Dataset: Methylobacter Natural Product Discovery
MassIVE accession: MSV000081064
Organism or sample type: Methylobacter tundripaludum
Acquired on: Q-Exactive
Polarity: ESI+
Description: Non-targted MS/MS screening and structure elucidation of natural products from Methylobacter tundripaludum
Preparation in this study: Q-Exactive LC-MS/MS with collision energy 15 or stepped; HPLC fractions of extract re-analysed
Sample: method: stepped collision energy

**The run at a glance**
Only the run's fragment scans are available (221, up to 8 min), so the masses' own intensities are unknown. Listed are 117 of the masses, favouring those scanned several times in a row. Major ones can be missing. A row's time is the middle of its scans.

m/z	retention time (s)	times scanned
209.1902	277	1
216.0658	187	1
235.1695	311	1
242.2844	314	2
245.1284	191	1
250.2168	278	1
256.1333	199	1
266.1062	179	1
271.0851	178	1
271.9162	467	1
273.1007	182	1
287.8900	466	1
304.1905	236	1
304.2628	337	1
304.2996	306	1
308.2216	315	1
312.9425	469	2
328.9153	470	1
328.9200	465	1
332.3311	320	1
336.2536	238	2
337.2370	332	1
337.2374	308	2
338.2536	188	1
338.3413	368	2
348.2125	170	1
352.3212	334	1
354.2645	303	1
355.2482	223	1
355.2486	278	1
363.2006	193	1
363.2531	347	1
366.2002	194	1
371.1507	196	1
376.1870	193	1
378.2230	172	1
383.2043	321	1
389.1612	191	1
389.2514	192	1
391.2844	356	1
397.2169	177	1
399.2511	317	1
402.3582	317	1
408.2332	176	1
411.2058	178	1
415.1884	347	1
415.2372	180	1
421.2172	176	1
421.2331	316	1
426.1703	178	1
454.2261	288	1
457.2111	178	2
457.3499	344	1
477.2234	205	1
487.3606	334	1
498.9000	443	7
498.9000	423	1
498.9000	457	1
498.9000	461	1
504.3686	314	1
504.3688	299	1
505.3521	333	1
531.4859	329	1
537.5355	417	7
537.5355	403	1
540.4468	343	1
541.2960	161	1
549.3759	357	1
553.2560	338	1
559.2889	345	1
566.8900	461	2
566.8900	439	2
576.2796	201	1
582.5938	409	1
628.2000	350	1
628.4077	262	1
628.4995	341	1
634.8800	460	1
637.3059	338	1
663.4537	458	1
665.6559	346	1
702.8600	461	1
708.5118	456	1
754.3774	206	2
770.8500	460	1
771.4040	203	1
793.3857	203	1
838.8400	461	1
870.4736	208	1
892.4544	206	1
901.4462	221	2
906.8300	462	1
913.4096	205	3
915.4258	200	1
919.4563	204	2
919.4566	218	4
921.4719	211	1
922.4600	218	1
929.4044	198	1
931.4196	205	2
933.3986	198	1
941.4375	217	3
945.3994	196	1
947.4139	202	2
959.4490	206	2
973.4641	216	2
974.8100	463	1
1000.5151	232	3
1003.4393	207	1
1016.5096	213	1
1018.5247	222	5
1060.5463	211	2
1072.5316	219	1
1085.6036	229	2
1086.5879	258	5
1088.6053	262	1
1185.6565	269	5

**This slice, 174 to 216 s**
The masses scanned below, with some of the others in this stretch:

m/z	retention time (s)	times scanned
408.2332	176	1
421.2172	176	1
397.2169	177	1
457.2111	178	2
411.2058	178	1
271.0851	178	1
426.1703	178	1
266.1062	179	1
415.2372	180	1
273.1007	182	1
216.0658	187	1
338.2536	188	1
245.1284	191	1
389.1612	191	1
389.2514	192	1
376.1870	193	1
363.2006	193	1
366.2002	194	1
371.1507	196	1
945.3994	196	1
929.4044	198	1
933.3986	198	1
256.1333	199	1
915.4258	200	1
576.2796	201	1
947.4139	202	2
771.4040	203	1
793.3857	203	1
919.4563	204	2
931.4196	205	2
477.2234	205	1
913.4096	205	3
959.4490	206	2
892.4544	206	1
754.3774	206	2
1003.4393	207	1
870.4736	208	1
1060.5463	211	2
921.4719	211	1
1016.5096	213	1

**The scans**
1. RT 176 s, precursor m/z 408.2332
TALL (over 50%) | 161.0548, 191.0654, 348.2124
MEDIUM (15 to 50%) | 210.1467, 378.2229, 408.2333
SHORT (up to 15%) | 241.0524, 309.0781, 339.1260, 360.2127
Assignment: Neutral losses: CH2O to 378.2229, C2H4O2 to 348.2124.

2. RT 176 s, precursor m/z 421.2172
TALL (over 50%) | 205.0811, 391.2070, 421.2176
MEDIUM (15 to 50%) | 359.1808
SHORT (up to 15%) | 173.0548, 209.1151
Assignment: Neutral losses: CH2O to 391.2070. Fragments with one fitting formula: 173.0548 C6H9N2O4+.

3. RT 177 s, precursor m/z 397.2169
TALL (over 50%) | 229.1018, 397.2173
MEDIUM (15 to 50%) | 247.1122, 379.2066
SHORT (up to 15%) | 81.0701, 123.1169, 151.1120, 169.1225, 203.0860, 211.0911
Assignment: Candidate ion formulas, none certain: C28H29O2+, score 0.84; C20H33N2O4S+, score 0.12. Under C28H29O2+: fragment formulas: 379.2066 C28H27O+, 247.1122 C18H15O+, 229.1018 C18H13+, 203.0860 C16H11+, 169.1225 C10H17O2+, 151.1120 C10H15O+, 123.1169 C9H15+, 81.0701 C6H9+. Neutral losses: H2O to 379.2066.

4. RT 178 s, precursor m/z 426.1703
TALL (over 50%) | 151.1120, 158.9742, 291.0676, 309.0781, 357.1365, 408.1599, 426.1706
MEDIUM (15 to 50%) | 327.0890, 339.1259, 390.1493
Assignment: Candidate ion formulas, none certain: C27H24NO4+, score 0.86; C19H28N3O6S+, score 0.09. Under C27H24NO4+: assigned ions: 408.1599 C27H22NO3+, 390.1493 C27H20NO2+, 151.1120 C10H15O+. Neutral losses: H2O to 408.1599, 2 H2O to 390.1493.

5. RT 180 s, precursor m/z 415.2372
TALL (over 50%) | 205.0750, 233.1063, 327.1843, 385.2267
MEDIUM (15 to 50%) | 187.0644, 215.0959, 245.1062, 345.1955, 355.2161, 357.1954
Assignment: Candidate ion formulas, none certain: C19H35N4O4S+, score 0.32. Neutral losses: CH2O to 385.2267, C2H4O2 to 355.2161.

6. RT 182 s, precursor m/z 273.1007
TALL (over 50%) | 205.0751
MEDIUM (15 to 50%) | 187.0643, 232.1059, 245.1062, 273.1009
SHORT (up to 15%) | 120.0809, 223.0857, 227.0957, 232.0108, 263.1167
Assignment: Neutral losses: CO to 245.1062, CH2O2 to 227.0957. Fragments with one fitting formula: 120.0809 C8H10N+.

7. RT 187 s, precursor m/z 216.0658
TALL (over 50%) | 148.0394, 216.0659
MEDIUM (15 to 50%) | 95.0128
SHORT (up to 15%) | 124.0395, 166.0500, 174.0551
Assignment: C12H10NO3+; most likely C12H9NO3 as [M+H]+. No structure assigned.
Structure candidates for C12H9NO3 [M+H]+, most likely first: 1-(furan-2-yl)-3-pyridin-2-ylpropane-1,3-dione, O=C(CC(=O)c1ccco1)c1ccccn1, p=20% | CC1=CC(=NC(=O)c2ccco2)C=CC1=O, p=5% | 1-(furan-3-yl)-3-pyridin-3-ylpropane-1,3-dione, O=C(CC(=O)c1ccoc1)c1cccnc1, p=5% | 1-(furan-3-yl)-3-pyridin-4-ylpropane-1,3-dione, O=C(CC(=O)c1ccoc1)c1ccncc1, p=4% | something else, p=66%
Fragment ions: 95.0128: C5H3O2+ | 148.0394: C8H6NO2+ | 166.0500: C8H8NO3+ | 216.0659: C12H10NO3+ precursor

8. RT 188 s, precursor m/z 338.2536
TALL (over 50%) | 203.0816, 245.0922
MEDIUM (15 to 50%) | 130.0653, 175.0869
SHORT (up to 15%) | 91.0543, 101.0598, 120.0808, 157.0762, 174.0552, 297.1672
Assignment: Fragments with one fitting formula: 130.0653 C9H8N+, 120.0808 C8H10N+, 101.0598 C5H9O2+, 91.0543 C7H7+. Often a marker: 130.0653 (indole methylene); isomers are possible.

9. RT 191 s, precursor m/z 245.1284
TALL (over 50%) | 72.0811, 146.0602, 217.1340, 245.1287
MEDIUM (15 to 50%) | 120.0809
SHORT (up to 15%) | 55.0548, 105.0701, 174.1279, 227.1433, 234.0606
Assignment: Ion formula C14H17N2O2+; adduct and structure open.
Fragment ions: 55.0548: C4H7+ | 72.0811: C4H10N+ | 105.0701: C8H9+ | 120.0809: C8H10N+ | 146.0602: C9H8NO+ | 174.1279: C12H16N+ | 217.1340: C13H17N2O+ | 245.1287: C14H17N2O2+ precursor

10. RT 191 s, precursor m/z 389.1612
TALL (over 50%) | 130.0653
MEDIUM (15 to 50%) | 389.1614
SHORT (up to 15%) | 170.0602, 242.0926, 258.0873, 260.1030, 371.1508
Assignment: C22H21N4O3+; most likely C22H20N4O3 as [M+H]+. No structure assigned.
Structure candidates for C22H20N4O3 [M+H]+, most likely first: O=C1NC(Cc2c[nH]c3ccccc23)C(=O)N2C1CC1(O)c3ccccc3NC21, p=39% | something else, p=61%
Fragment ions: 130.0653: C9H8N+ | 242.0926: C13H12N3O2+ | 260.1030: C13H14N3O3+ | 371.1508: C22H19N4O2+ | 389.1614: C22H21N4O3+ precursor

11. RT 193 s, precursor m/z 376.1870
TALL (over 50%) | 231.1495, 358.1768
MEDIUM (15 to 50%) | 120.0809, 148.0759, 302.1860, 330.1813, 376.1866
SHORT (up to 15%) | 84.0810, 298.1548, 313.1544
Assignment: Ion formula C19H26N3O5+; adduct and structure open.
Fragment ions: 84.0810: C5H10N+ | 120.0809: C8H10N+ | 148.0759: C9H10NO+ | 231.1495: C14H19N2O+ | 298.1548: C17H20N3O2+ | 302.1860: C17H24N3O2+ | 313.1544: C18H21N2O3+ | 330.1813: C18H24N3O3+ | 358.1768: C19H24N3O4+ | 376.1866: C19H26N3O5+ precursor

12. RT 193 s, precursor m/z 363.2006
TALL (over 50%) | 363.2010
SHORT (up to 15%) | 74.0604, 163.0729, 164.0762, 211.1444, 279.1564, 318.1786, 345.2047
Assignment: Neutral losses: CH3NO to 318.1786. Fragments with one fitting formula: 74.0604 C3H8NO+.

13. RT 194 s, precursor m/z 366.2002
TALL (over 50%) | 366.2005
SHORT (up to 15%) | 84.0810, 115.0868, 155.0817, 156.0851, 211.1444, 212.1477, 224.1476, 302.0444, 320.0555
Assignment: Fragments with one fitting formula: 155.0817 C7H11N2O2+, 115.0868 C5H11N2O+, 84.0810 C5H10N+. Often a marker: 84.0810 (lysine or pipecolate immonium); isomers are possible.

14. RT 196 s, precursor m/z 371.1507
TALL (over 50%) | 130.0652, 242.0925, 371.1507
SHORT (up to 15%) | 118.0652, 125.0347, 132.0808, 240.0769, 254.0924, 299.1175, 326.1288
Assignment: Elutes with scan 10, and the two masses fit one molecule, C22H20N4O3, as [M+H]+ there and [M+H-H2O]+ here. So this ion is probably C22H19N4O2+.
Structure candidates for C22H18N4O2 [M+H]+, most likely first: OC1=NC(Cc2c[nH]c3ccccc23)C(O)=NC1=Cc1c[nH]c2ccccc12 (in silico), p=13% | Scequinadoline J, CC=C1NC(=O)C(Cc2c[nH]c3ccccc23)n2c1nc1ccccc1c2=O, p=3% | O=C1NC(Cc2cc3ccccc3[nH]2)C(=O)NC1=Cc1c[nH]c2ccccc12 (in silico), p=3% | something else, p=81%
Fragment ions: 118.0652: C8H8N+ | 125.0347: C5H5N2O2+ | 130.0652: C9H8N+ | 240.0769: C13H10N3O2+ | 242.0925: C13H12N3O2+ | 254.0924: C14H12N3O2+ | 371.1507: C22H19N4O2+ precursor

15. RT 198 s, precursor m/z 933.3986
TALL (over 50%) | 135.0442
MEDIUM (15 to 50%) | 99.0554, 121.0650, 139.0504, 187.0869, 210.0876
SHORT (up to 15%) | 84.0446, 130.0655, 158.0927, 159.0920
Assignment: Fragments with one fitting formula: 159.0920 C10H11N2+, 139.0504 C6H7N2O2+, 130.0655 C9H8N+, 121.0650 C8H9O+, 99.0554 C4H7N2O+, 84.0446 C4H6NO+.

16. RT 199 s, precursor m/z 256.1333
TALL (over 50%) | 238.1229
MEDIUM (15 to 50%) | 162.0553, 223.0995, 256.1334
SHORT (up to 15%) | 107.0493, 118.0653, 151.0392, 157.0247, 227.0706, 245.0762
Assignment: Ion formula C16H18NO2+; adduct and structure open.
Fragment ions: 107.0493: C7H7O+ | 162.0553: C9H8NO2+ | 223.0995: C15H13NO+• | 238.1229: C16H16NO+ | 256.1334: C16H18NO2+ precursor

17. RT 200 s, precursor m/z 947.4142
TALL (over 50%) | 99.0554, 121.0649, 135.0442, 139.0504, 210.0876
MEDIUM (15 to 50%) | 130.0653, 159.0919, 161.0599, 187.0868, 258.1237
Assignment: Fragments with one fitting formula: 159.0919 C10H11N2+, 139.0504 C6H7N2O2+, 130.0653 C9H8N+, 121.0649 C8H9O+, 99.0554 C4H7N2O+. Often a marker: 159.0919 (tryptophan immonium), 130.0653 (indole methylene); isomers are possible.

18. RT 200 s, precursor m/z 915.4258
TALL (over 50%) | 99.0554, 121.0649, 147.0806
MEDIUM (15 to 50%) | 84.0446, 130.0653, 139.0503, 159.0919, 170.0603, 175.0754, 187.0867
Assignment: C46H59N8O12+; most likely C46H58N8O12 as [M+H]+. No structure assigned.
Fragment ions: 84.0446: C4H6NO+ | 99.0554: C4H7N2O+ | 121.0649: C8H9O+ | 130.0653: C9H8N+ | 139.0503: C6H7N2O2+ | 147.0806: C10H11O+ | 159.0919: C10H11N2+ | 170.0603: C11H8NO+ | 175.0754: C11H11O2+ | 187.0867: C11H11N2O+

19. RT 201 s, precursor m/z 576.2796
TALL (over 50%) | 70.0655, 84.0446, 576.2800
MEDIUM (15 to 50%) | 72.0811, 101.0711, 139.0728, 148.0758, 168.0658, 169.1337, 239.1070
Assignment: Fragments with one fitting formula: 169.1337 C9H17N2O+, 168.0658 C8H10NO3+, 101.0711 C4H9N2O+, 84.0446 C4H6NO+, 72.0811 C4H10N+, 70.0655 C4H8N+. Often a marker: 84.0446 (glutamate or glutamine fragment), 70.0655 (proline immonium); isomers are possible.

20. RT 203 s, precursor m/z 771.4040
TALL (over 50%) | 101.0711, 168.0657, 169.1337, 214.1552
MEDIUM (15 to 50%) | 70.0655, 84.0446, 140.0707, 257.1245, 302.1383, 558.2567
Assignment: Fragments with one fitting formula: 169.1337 C9H17N2O+, 168.0657 C8H10NO3+, 140.0707 C7H10NO2+, 101.0711 C4H9N2O+, 84.0446 C4H6NO+, 70.0655 C4H8N+. Often a marker: 84.0446 (glutamate or glutamine fragment), 70.0655 (proline immonium); isomers are possible.

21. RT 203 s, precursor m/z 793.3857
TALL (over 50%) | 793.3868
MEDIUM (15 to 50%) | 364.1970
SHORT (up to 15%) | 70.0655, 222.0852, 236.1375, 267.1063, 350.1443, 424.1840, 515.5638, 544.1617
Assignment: Fragments with one fitting formula: 70.0655 C4H8N+. Often a marker: 70.0655 (proline immonium); isomers are possible.

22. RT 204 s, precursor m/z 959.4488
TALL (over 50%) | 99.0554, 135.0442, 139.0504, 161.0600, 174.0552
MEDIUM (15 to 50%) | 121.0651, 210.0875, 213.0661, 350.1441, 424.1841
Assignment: Fragments with one fitting formula: 139.0504 C6H7N2O2+, 121.0651 C8H9O+, 99.0554 C4H7N2O+.

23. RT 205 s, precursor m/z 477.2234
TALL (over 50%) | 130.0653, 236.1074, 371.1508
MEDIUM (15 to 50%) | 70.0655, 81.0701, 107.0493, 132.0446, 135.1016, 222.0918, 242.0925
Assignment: Candidate ion formulas, none certain: C24H33N2O8+, score 0.29. Fragments with one fitting formula: 135.1016 C6H15O3+, 130.0653 C9H8N+, 107.0493 C7H7O+, 81.0701 C6H9+, 70.0655 C4H8N+. Often a marker: 130.0653 (indole methylene), 70.0655 (proline immonium); isomers are possible.

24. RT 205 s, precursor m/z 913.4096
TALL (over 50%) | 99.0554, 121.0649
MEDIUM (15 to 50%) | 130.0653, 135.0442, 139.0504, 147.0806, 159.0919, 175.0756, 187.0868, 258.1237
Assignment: Best ion formula, uncertain: C46H57N8O12+.
Fragment ions: 99.0554: C4H7N2O+ | 121.0649: C8H9O+ | 130.0653: C9H8N+ | 135.0442: C8H7O2+ | 139.0504: C6H7N2O2+ | 147.0806: C10H11O+ | 159.0919: C10H11N2+ | 175.0756: C11H11O2+ | 187.0868: C11H11N2O+ | 258.1237: C14H16N3O2+

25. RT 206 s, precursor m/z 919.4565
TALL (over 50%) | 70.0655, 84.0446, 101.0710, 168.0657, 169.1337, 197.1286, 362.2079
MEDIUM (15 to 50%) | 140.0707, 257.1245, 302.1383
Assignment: Fragments with one fitting formula: 169.1337 C9H17N2O+, 168.0657 C8H10NO3+, 140.0707 C7H10NO2+, 101.0710 C4H9N2O+, 84.0446 C4H6NO+, 70.0655 C4H8N+. Often a marker: 84.0446 (glutamate or glutamine fragment), 70.0655 (proline immonium); isomers are possible.

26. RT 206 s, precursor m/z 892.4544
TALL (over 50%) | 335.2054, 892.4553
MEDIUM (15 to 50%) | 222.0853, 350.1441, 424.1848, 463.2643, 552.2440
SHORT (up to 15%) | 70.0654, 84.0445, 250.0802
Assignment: Fragments with one fitting formula: 84.0445 C4H6NO+, 70.0654 C4H8N+. Often a marker: 84.0445 (glutamate or glutamine fragment), 70.0654 (proline immonium); isomers are possible.

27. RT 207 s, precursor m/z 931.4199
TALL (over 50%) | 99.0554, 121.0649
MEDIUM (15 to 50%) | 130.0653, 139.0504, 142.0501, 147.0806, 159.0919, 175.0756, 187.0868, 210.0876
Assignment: C46H59N8O13+; most likely C46H58N8O13 as [M+H]+. No structure assigned.
Fragment ions: 99.0554: C4H7N2O+ | 121.0649: C8H9O+ | 130.0653: C9H8N+ | 139.0504: C6H7N2O2+ | 142.0501: C6H8NO3+ | 147.0806: C10H11O+ | 159.0919: C10H11N2+ | 175.0756: C11H11O2+ | 187.0868: C11H11N2O+ | 210.0876: C9H12N3O3+

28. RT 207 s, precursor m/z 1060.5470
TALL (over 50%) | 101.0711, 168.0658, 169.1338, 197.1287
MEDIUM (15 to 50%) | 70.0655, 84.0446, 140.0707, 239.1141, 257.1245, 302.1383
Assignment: Fragments with one fitting formula: 169.1338 C9H17N2O+, 168.0658 C8H10NO3+, 140.0707 C7H10NO2+, 101.0711 C4H9N2O+, 84.0446 C4H6NO+, 70.0655 C4H8N+. Often a marker: 84.0446 (glutamate or glutamine fragment), 70.0655 (proline immonium); isomers are possible.

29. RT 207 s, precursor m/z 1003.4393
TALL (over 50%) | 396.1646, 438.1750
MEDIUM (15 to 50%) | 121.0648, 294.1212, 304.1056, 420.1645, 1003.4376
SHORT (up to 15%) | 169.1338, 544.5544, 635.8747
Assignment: Fragments with one fitting formula: 169.1338 C9H17N2O+, 121.0648 C8H9O+.

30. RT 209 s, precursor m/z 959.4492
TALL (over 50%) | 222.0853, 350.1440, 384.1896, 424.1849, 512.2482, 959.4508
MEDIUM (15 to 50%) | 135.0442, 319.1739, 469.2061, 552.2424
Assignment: Unknown.

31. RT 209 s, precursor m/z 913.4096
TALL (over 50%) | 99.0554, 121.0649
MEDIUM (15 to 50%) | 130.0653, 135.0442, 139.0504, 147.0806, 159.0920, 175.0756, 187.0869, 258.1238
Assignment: Comes out with scan 27, and the two masses fit one molecule, C46H58N8O13, as [M+H]+ there and [M+H-H2O]+ here. So this ion is probably C46H57N8O12+.
Fragment ions: 99.0554: C4H7N2O+ | 121.0649: C8H9O+ | 130.0653: C9H8N+ | 135.0442: C8H7O2+ | 139.0504: C6H7N2O2+ | 147.0806: C10H11O+ | 159.0920: C10H11N2+ | 175.0756: C11H11O2+ | 187.0869: C11H11N2O+ | 258.1238: C14H16N3O2+

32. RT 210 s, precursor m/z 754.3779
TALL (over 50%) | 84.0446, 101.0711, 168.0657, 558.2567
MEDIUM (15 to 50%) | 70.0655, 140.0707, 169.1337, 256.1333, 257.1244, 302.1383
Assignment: Fragments with one fitting formula: 169.1337 C9H17N2O+, 168.0657 C8H10NO3+, 140.0707 C7H10NO2+, 101.0711 C4H9N2O+, 84.0446 C4H6NO+, 70.0655 C4H8N+. Often a marker: 84.0446 (glutamate or glutamine fragment), 70.0655 (proline immonium); isomers are possible.

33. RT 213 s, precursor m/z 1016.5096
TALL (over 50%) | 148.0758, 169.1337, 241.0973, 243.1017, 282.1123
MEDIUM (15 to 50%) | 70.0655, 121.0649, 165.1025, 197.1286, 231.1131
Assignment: Fragments with one fitting formula: 169.1337 C9H17N2O+, 165.1025 C9H13N2O+, 121.0649 C8H9O+, 70.0655 C4H8N+. Often a marker: 70.0655 (proline immonium); isomers are possible.

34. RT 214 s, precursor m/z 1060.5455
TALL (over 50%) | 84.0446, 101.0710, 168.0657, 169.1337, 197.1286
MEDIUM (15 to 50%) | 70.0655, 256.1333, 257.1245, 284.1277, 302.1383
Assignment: Fragments with one fitting formula: 169.1337 C9H17N2O+, 168.0657 C8H10NO3+, 101.0710 C4H9N2O+, 84.0446 C4H6NO+, 70.0655 C4H8N+. Often a marker: 84.0446 (glutamate or glutamine fragment), 70.0655 (proline immonium); isomers are possible.

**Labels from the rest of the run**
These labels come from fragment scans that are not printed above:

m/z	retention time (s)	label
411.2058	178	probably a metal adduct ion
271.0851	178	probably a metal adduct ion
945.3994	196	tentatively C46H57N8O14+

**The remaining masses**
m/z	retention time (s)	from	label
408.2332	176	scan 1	unknown
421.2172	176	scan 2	unknown
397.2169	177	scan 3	unknown
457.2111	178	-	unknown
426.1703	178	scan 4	unknown
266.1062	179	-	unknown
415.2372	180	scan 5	unknown
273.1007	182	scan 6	unknown
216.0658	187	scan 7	probably C12H9NO3 [M+H]+
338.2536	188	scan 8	unknown
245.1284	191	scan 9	C14H17N2O2+
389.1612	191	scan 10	probably C22H20N4O3 [M+H]+
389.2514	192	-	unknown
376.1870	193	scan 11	C19H26N3O5+
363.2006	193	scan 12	unknown
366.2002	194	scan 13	unknown
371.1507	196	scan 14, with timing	probably [M+H-H2O]+ of the molecule that gives 389.1612 (C22H20N4O3)
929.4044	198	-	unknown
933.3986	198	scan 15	unknown
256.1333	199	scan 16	C16H18NO2+
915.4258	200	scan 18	probably C46H58N8O12 [M+H]+
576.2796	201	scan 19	unknown
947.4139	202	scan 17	unknown
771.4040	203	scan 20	unknown
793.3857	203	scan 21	unknown
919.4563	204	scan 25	unknown
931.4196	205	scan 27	probably C46H58N8O13 [M+H]+
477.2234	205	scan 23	unknown
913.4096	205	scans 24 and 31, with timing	probably [M+H-H2O]+ of the molecule that gives 931.4196 (C46H58N8O13)
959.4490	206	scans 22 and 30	unknown
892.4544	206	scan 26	unknown
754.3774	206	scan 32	unknown
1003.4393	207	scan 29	unknown
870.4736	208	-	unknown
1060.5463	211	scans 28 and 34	unknown
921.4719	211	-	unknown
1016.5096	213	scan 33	unknown

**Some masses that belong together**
- At 191 s, 2 masses probably come from one molecule, C22H20N4O3: 389.1612 [M+H]+ and 371.1507 [M+H-H2O]+.
- At 205 s, 2 masses probably come from one molecule, C46H58N8O13: 931.4196 [M+H]+ and 913.4096 [M+H-H2O]+.